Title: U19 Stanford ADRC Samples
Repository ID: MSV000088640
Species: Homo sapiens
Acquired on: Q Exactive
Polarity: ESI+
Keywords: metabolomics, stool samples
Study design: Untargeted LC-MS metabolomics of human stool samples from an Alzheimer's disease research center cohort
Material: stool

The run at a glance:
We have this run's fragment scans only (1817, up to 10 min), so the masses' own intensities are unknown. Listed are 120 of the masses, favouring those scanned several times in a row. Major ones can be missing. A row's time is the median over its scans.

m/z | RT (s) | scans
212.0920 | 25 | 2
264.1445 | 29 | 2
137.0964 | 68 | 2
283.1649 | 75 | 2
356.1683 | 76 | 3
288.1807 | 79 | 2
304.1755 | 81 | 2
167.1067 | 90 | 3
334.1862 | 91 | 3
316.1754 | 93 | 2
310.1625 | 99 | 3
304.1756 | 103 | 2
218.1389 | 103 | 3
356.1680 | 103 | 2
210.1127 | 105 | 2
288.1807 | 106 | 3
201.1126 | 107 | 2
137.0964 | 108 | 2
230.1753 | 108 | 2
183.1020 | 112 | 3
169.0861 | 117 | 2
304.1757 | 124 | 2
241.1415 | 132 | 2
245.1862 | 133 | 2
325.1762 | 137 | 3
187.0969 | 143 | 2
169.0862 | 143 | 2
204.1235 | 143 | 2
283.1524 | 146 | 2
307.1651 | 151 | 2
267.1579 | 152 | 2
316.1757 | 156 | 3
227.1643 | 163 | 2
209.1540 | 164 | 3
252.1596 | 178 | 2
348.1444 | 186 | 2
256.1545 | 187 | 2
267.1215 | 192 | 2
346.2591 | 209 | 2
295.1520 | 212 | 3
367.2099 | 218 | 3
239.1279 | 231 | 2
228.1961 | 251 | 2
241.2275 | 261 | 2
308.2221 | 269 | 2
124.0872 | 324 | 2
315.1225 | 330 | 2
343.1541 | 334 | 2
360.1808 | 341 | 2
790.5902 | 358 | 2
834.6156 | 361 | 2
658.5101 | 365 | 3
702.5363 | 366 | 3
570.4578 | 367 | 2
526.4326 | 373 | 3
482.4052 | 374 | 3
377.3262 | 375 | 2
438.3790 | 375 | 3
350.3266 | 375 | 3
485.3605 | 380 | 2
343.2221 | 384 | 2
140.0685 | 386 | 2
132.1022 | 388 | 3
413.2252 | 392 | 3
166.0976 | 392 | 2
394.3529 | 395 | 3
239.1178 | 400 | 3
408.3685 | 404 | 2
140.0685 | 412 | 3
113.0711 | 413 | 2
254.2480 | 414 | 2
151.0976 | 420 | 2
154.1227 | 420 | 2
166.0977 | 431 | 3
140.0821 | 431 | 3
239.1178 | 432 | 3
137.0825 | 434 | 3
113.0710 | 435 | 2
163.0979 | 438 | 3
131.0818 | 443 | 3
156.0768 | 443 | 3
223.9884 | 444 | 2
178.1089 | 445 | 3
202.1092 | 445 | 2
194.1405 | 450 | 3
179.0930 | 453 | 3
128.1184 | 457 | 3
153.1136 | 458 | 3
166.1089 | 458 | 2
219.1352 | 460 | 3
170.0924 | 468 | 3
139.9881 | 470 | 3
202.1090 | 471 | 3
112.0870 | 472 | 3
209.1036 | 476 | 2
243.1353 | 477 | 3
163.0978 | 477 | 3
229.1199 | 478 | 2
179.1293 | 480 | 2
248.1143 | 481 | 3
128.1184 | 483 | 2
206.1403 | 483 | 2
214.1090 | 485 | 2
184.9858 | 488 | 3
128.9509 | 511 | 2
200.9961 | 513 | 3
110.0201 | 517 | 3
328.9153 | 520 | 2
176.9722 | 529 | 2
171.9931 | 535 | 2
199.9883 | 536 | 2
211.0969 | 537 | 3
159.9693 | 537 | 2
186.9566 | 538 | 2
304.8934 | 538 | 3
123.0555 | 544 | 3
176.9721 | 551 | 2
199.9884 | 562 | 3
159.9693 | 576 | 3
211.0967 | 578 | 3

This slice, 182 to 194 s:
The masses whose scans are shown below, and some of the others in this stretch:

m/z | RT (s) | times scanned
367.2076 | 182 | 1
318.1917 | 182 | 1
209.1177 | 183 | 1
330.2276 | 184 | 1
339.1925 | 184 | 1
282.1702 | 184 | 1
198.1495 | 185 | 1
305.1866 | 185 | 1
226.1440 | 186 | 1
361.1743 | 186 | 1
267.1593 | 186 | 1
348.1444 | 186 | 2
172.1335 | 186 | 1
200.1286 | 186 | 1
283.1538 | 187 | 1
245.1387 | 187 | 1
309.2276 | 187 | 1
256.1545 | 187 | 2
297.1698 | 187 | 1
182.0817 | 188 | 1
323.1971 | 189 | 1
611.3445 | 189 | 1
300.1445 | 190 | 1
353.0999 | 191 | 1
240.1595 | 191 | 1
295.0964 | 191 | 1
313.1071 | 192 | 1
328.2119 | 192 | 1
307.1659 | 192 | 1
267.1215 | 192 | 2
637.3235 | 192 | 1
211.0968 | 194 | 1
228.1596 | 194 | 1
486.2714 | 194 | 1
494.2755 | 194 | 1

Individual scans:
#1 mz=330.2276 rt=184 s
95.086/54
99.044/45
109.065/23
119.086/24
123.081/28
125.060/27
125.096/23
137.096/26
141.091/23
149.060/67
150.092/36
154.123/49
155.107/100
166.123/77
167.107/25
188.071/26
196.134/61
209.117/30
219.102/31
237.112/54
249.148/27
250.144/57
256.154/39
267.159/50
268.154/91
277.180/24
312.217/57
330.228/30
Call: The ion is C17H32NO5+. This scan alone may not settle the call.
Peak assignments: m/z 330.228 precursor; m/z 312.217 C17H30NO4+ (loss of H2O); m/z 277.180 C17H25O3+ (loss of 2 H2O + NH3); m/z 268.154 C14H22NO4+; m/z 267.159 C15H23O4+; m/z 256.154 C13H22NO4+ (loss of C4H10O); m/z 250.144 C14H20NO3+; m/z 249.148 C15H21O3+; m/z 196.134 C11H18NO2+ (loss of C6H14O3); m/z 167.107 C10H15O2+ (loss of C7H17NO3); m/z 166.123 C10H16NO+ (loss of C7H16O4); m/z 155.107 C9H15O2+ (loss of C8H17NO3); m/z 154.123 C9H16NO+ (loss of C8H16O4); m/z 150.092 C9H12NO+; m/z 149.060 C9H9O2+; m/z 141.091 C8H13O2+ (loss of C9H19NO3); m/z 137.096 C9H13O+ (loss of C8H19NO4); m/z 125.096 C8H13O+; m/z 125.060 C7H9O2+; m/z 123.081 C8H11O+; m/z 119.086 C9H11+; m/z 109.065 C7H9O+; m/z 99.044 C5H7O2+; m/z 95.086 C7H11+

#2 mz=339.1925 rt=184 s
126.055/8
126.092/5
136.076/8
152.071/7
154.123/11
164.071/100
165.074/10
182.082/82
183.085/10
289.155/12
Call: Small ions: 154.123 C9H16NO+, 152.071 C8H10NO2+, 136.076 C8H10NO+, 126.092 C7H12NO+, 126.055 C6H8NO2+. Formula candidates: C17H27N2O5+, score 0.13. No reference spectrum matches.

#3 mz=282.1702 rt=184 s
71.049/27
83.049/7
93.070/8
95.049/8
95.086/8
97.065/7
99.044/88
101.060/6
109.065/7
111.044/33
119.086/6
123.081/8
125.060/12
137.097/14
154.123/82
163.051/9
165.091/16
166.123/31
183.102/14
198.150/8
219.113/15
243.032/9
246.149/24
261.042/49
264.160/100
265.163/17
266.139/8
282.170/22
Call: The ion is C15H24NO4+.
Peak assignments: m/z 282.170 precursor; m/z 266.139 C14H20NO4+ (loss of CH4); m/z 264.160 C15H22NO3+ (loss of H2O); m/z 246.149 C15H20NO2+ (loss of 2 H2O); m/z 198.150 C11H20NO2+ (loss of C4H4O2); m/z 183.102 C10H15O3+ (loss of C5H9NO); m/z 166.123 C10H16NO+ (loss of C5H8O3); m/z 165.091 C10H13O2+ (loss of C5H11NO2); m/z 154.123 C9H16NO+ (loss of C6H8O3); m/z 137.097 C9H13O+ (loss of C6H11NO3); m/z 125.060 C7H9O2+ (loss of C8H15NO2); m/z 123.081 C8H11O+ (loss of C7H13NO3); m/z 119.086 C9H11+ (loss of C6H13NO4); m/z 111.044 C6H7O2+ (loss of C9H17NO2); m/z 109.065 C7H9O+ (loss of C8H15NO3); m/z 101.060 C5H9O2+ (loss of C10H15NO2); m/z 99.044 C5H7O2+ (loss of C10H17NO2); m/z 97.065 C6H9O+ (loss of C9H15NO3); m/z 95.086 C7H11+ (loss of C8H13NO4); m/z 95.049 C6H7O+ (loss of C9H17NO3); m/z 93.070 C7H9+ (loss of C8H15NO4); m/z 83.049 C5H7O+ (loss of C10H17NO3); m/z 71.049 C4H7O+

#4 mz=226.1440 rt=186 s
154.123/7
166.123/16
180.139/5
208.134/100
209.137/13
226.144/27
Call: C12H20NO3+; most likely C12H19NO3 as [M+H]+. No structure assigned.
Peak assignments: m/z 226.144 precursor; m/z 208.134 C12H18NO2+ (loss of H2O); m/z 180.139 C11H18NO+ (loss of CH2O2); m/z 166.123 C10H16NO+ (loss of C2H4O2); m/z 154.123 C9H16NO+ (loss of C3H4O2)

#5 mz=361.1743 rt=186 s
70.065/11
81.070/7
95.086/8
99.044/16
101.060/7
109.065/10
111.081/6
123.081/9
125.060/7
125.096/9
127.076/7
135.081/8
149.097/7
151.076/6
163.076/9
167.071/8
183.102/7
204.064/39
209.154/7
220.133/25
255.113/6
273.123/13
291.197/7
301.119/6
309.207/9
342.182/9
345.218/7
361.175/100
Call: Small ions: 151.076 C9H11O2+, 149.097 C10H13O+, 135.081 C9H11O+, 127.076 C7H11O2+, 125.096 C8H13O+, 125.060 C7H9O2+, 123.081 C8H11O+, 111.081 C7H11O+, 109.065 C7H9O+, 101.060 C5H9O2+, 99.044 C5H7O2+, 95.086 C7H11+, 81.070 C6H9+, 70.065 C4H8N+. Often a marker: 70.065 (proline immonium); isomers are possible. Formula: undetermined. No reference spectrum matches.

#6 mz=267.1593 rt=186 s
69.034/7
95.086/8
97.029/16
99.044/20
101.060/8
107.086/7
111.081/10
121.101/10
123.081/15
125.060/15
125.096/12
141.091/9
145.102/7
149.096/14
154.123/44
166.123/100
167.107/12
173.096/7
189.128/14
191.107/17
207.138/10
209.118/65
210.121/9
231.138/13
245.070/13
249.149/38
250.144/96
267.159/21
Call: The ion is C15H23O4+.
Peak assignments: m/z 267.159 precursor; m/z 249.149 C15H21O3+ (loss of H2O); m/z 231.138 C15H19O2+ (loss of 2 H2O); m/z 209.118 C12H17O3+ (loss of C3H6O); m/z 207.138 C13H19O2+ (loss of C2H4O2); m/z 191.107 C12H15O2+ (loss of C3H8O2); m/z 189.128 C13H17O+ (loss of C2H6O3); m/z 173.096 C12H13O+; m/z 167.107 C10H15O2+ (loss of C5H8O2); m/z 149.096 C10H13O+ (loss of C5H10O3); m/z 145.102 C11H13+ (loss of C4H10O4); m/z 141.091 C8H13O2+ (loss of C7H10O2); m/z 125.096 C8H13O+ (loss of C7H10O3); m/z 125.060 C7H9O2+ (loss of C8H14O2); m/z 123.081 C8H11O+ (loss of C7H12O3); m/z 121.101 C9H13+ (loss of C6H10O4); m/z 111.081 C7H11O+ (loss of C8H12O3); m/z 107.086 C8H11+ (loss of C7H12O4); m/z 101.060 C5H9O2+ (loss of C10H14O2); m/z 99.044 C5H7O2+ (loss of C10H16O2); m/z 97.029 C5H5O2+ (loss of C10H18O2); m/z 95.086 C7H11+ (loss of C8H12O4); m/z 69.034 C4H5O+ (loss of C11H18O3)

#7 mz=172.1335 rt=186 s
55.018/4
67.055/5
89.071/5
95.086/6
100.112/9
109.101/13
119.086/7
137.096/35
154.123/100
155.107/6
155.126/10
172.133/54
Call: [M+H]+ of gabapentin (C9H17NO2); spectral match. NCC1(CC(=O)O)CCCCC1.
Peak assignments: m/z 172.133 precursor; m/z 155.107 C9H15O2+ (loss of NH3); m/z 154.123 C9H16NO+ (loss of H2O); m/z 137.096 C9H13O+ (loss of H2O + NH3); m/z 119.086 C9H11+ (loss of 2 H2O + NH3); m/z 109.101 C8H13+ (loss of CH5NO2); m/z 95.086 C7H11+ (loss of C2H7NO2); m/z 67.055 C5H7+ (loss of C4H11NO2); m/z 55.018 C3H3O+ (loss of C6H15NO)

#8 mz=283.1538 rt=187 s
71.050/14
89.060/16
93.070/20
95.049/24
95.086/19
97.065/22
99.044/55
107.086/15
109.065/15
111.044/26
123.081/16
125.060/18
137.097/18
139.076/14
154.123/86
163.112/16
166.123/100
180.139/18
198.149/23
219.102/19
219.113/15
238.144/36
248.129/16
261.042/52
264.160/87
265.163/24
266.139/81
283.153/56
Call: Precursor loses C6H10O4 to 137.097. Small ions: 166.123 C10H16NO+, 163.112 C11H15O+, 154.123 C9H16NO+, 137.097 C9H13O+, 125.060 C7H9O2+, 123.081 C8H11O+, 111.044 C6H7O2+, 109.065 C7H9O+, 107.086 C8H11+, 99.044 C5H7O2+, 97.065 C6H9O+, 95.086 C7H11+, 95.049 C6H7O+, 93.070 C7H9+, 89.060 C4H9O2+, 71.050 C4H7O+. Often a marker: 89.060 (polyethylene glycol unit); isomers are possible. Formula: undetermined. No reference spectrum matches.

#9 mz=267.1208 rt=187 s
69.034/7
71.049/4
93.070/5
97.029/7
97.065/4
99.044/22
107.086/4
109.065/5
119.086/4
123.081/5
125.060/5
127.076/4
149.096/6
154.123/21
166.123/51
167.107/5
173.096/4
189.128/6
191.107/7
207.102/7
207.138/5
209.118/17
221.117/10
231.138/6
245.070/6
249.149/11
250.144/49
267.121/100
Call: Ion formula probably C12H20NaO5+. This scan alone may not settle the call.

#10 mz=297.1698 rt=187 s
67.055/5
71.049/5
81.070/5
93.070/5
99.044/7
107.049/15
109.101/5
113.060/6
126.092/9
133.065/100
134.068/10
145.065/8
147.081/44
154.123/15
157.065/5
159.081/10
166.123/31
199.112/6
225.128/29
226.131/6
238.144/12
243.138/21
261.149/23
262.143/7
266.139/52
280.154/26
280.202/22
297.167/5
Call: The ion is C16H25O5+. This scan alone may not settle the call.
Peak assignments: m/z 297.167 precursor; m/z 261.149 C16H21O3+ (loss of 2 H2O); m/z 243.138 C16H19O2+ (loss of 3 H2O); m/z 225.128 C16H17O+; m/z 199.112 C14H15O+; m/z 159.081 C11H11O+; m/z 157.065 C11H9O+; m/z 147.081 C10H11O+ (loss of C6H14O4); m/z 145.065 C10H9O+; m/z 133.065 C9H9O+ (loss of C7H16O4); m/z 113.060 C6H9O2+ (loss of C10H16O3); m/z 109.101 C8H13+ (loss of C8H12O5); m/z 107.049 C7H7O+ (loss of C9H18O4); m/z 99.044 C5H7O2+ (loss of C11H18O3); m/z 93.070 C7H9+; m/z 81.070 C6H9+; m/z 71.049 C4H7O+; m/z 67.055 C5H7+

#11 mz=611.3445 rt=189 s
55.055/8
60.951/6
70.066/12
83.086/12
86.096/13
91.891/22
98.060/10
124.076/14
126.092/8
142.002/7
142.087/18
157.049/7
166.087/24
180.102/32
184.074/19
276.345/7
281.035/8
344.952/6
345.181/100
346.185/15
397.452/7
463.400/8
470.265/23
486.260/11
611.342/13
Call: C33H47N4O7+; most likely C33H46N4O7 as [M+H]+. No structure assigned. This scan alone may not settle the call.
Peak assignments: m/z 611.342 precursor; m/z 486.260 C26H36N3O6+ (loss of C7H11NO); m/z 470.265 C26H36N3O5+ (loss of C7H11NO2); m/z 345.181 C19H25N2O4+; m/z 180.102 C10H14NO2+; m/z 166.087 C9H12NO2+; m/z 157.049 C7H9O4+; m/z 142.087 C7H12NO2+; m/z 126.092 C7H12NO+; m/z 124.076 C7H10NO+; m/z 98.060 C5H8NO+; m/z 86.096 C5H12N+; m/z 83.086 C6H11+; m/z 70.066 C4H8N+; m/z 55.055 C4H7+

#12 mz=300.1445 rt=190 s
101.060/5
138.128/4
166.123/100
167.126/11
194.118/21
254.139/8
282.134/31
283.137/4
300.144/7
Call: Ion formula probably C14H22NO6+.
Peak assignments: m/z 300.144 precursor; m/z 282.134 C14H20NO5+ (loss of H2O); m/z 254.139 C13H20NO4+ (loss of CH2O2); m/z 194.118 C11H16NO2+ (loss of C3H6O4); m/z 166.123 C10H16NO+ (loss of C4H6O5); m/z 138.128 C9H16N+ (loss of C5H6O6); m/z 101.060 C5H9O2+ (loss of C9H13NO4)

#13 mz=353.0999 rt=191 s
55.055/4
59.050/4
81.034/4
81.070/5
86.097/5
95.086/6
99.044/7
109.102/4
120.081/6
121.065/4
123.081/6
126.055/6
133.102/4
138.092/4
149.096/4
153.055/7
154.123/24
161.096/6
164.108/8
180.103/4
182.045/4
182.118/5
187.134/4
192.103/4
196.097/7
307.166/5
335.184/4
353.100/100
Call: Small ions: 164.108 C10H14NO+, 154.123 C9H16NO+, 153.055 C8H9O3+, 149.096 C10H13O+, 138.092 C8H12NO+, 133.102 C10H13+, 126.055 C6H8NO2+, 123.081 C8H11O+, 121.065 C8H9O+, 120.081 C8H10N+, 109.102 C8H13+, 99.044 C5H7O2+, 95.086 C7H11+, 86.097 C5H12N+, 81.070 C6H9+, 81.034 C5H5O+, 59.050 C3H7O+, 55.055 C4H7+. Often a marker: 120.081 (phenylalanine immonium), 86.097 (leucine or isoleucine immonium); isomers are possible. Formula: undetermined. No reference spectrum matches.

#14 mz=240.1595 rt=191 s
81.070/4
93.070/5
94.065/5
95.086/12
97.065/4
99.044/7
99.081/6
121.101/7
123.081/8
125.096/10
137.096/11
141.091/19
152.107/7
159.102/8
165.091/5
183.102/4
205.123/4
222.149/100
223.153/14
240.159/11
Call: C13H22NO3+; most likely C13H21NO3 as [M+H]+. No structure assigned.
Peak assignments: m/z 240.159 precursor; m/z 222.149 C13H20NO2+ (loss of H2O); m/z 205.123 C13H17O2+ (loss of H2O + NH3); m/z 183.102 C10H15O3+ (loss of C3H7N); m/z 165.091 C10H13O2+ (loss of C3H9NO); m/z 159.102 C8H15O3+ (loss of C5H7N); m/z 152.107 C9H14NO+ (loss of C4H8O2); m/z 141.091 C8H13O2+ (loss of C5H9NO); m/z 137.096 C9H13O+ (loss of C4H9NO2); m/z 125.096 C8H13O+ (loss of C5H9NO2); m/z 123.081 C8H11O+ (loss of C5H11NO2); m/z 121.101 C9H13+ (loss of C4H9NO3); m/z 99.081 C6H11O+ (loss of C7H11NO2); m/z 99.044 C5H7O2+ (loss of C8H15NO); m/z 97.065 C6H9O+ (loss of C7H13NO2); m/z 95.086 C7H11+ (loss of C6H11NO3); m/z 94.065 C6H8N+ (loss of C7H14O3); m/z 93.070 C7H9+ (loss of C6H13NO3); m/z 81.070 C6H9+ (loss of C7H13NO3)

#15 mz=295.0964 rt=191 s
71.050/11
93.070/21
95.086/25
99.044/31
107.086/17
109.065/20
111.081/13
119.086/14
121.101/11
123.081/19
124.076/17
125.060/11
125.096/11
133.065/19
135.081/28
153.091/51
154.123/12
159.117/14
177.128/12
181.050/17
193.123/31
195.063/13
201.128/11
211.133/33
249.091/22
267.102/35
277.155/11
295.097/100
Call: Ion formula probably C18H15O4+.

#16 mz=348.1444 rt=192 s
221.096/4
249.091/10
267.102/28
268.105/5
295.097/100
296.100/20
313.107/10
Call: The ion is C18H22NO6+.
Peak assignments: m/z 313.107 C18H17O5+ (loss of H2O + NH3); m/z 295.097 C18H15O4+ (loss of 2 H2O + NH3); m/z 267.102 C17H15O3+; m/z 249.091 C17H13O2+; m/z 221.096 C16H13O+

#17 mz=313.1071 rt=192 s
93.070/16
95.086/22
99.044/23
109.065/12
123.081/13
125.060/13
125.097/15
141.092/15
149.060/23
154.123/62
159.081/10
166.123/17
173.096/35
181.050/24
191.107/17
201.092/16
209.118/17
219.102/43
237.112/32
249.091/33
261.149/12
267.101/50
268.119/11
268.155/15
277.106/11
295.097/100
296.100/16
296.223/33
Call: C18H17O5+; most likely C18H16O5 as [M+H]+. No structure assigned.
Peak assignments: m/z 295.097 C18H15O4+ (loss of H2O); m/z 267.101 C17H15O3+ (loss of CH2O2); m/z 249.091 C17H13O2+ (loss of CH2O2 + H2O); m/z 201.092 C13H13O2+ (loss of C5H4O3); m/z 181.050 C9H9O4+ (loss of C9H8O); m/z 173.096 C12H13O+ (loss of C6H4O4); m/z 159.081 C11H11O+ (loss of C7H6O4); m/z 149.060 C9H9O2+ (loss of C9H8O3); m/z 125.060 C7H9O2+ (loss of C11H8O3); m/z 123.081 C8H11O+ (loss of C10H6O4); m/z 109.065 C7H9O+; m/z 99.044 C5H7O2+; m/z 95.086 C7H11+; m/z 93.070 C7H9+

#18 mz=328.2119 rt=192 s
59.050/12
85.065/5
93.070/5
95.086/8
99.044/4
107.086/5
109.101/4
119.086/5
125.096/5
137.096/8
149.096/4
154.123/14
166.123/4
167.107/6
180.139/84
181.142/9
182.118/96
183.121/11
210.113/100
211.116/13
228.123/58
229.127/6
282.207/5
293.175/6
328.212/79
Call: Ion formula probably C17H30NO5+. Another ion of the same compound would help confirm this.
Peak assignments: m/z 328.212 precursor; m/z 293.175 C17H25O4+ (loss of H2O + NH3); m/z 282.207 C16H28NO3+ (loss of CH2O2); m/z 228.123 C11H18NO4+ (loss of C6H12O); m/z 210.113 C11H16NO3+ (loss of C6H14O2); m/z 182.118 C10H16NO2+ (loss of C7H14O3); m/z 180.139 C11H18NO+ (loss of C6H12O4); m/z 167.107 C10H15O2+ (loss of C7H15NO3); m/z 166.123 C10H16NO+ (loss of C7H14O4); m/z 154.123 C9H16NO+ (loss of C8H14O4); m/z 149.096 C10H13O+ (loss of C7H17NO4); m/z 137.096 C9H13O+ (loss of C8H17NO4); m/z 125.096 C8H13O+; m/z 119.086 C9H11+; m/z 109.101 C8H13+; m/z 107.086 C8H11+; m/z 99.044 C5H7O2+; m/z 95.086 C7H11+; m/z 93.070 C7H9+; m/z 85.065 C5H9O+; m/z 59.050 C3H7O+

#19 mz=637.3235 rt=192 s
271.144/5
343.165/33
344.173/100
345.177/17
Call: Ion formula probably C34H45N4O8+. Another ion of the same compound would help confirm this.
Peak assignments: m/z 344.173 C19H24N2O4+•; m/z 343.165 C19H23N2O4+; m/z 271.144 C16H19N2O2+

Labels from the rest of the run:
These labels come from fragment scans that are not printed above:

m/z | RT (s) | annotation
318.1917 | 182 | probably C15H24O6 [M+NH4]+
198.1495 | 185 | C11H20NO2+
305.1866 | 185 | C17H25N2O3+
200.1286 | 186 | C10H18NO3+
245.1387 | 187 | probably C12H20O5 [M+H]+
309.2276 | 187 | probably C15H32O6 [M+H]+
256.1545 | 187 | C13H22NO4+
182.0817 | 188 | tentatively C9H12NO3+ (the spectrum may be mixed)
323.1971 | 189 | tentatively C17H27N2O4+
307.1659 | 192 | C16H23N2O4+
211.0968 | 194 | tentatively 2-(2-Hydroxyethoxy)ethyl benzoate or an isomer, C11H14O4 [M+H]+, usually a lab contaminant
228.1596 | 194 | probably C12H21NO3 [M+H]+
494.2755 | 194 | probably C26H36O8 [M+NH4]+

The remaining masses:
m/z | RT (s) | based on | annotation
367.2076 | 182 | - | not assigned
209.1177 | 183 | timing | probably [M+H-2H2O]+ of the molecule that gives 245.1387 (C12H20O5)
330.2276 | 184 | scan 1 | probably C17H32NO5+
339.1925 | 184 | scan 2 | not assigned
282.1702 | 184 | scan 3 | C15H24NO4+
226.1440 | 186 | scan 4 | probably C12H19NO3 [M+H]+
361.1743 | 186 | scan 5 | not assigned
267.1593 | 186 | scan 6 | C15H23O4+
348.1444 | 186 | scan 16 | C18H22NO6+
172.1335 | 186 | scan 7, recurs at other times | putatively gabapentin, C9H17NO2 [M+H]+ (perhaps background, or a peak's tail)
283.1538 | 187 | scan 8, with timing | probably [M+H-H2O]+ of the molecule that gives 318.1917 (C15H24O6)
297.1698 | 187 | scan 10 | probably C16H25O5+
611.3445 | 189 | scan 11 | probably C33H46N4O7 [M+H]+
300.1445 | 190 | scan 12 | tentatively C14H22NO6+
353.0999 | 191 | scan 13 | not assigned
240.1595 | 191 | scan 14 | probably C13H21NO3 [M+H]+
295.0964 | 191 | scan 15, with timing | probably [M+H-H2O]+ of the molecule that gives 313.1071 (C18H16O5)
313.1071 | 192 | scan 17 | probably C18H16O5 [M+H]+
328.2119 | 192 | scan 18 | tentatively C17H30NO5+
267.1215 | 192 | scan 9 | tentatively C12H20NaO5+
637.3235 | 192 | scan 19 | tentatively C34H45N4O8+
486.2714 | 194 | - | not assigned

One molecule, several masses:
- At 182 s, 2 masses probably come from one molecule, C15H24O6: 318.1917 [M+NH4]+ and 283.1538 [M+H-H2O]+.
- At 187 s, 2 masses probably come from one molecule, C12H20O5: 245.1387 [M+H]+ and 209.1177 [M+H-2H2O]+.
- At 192 s, 2 masses probably come from one molecule, C18H16O5: 313.1071 [M+H]+ and 295.0964 [M+H-H2O]+.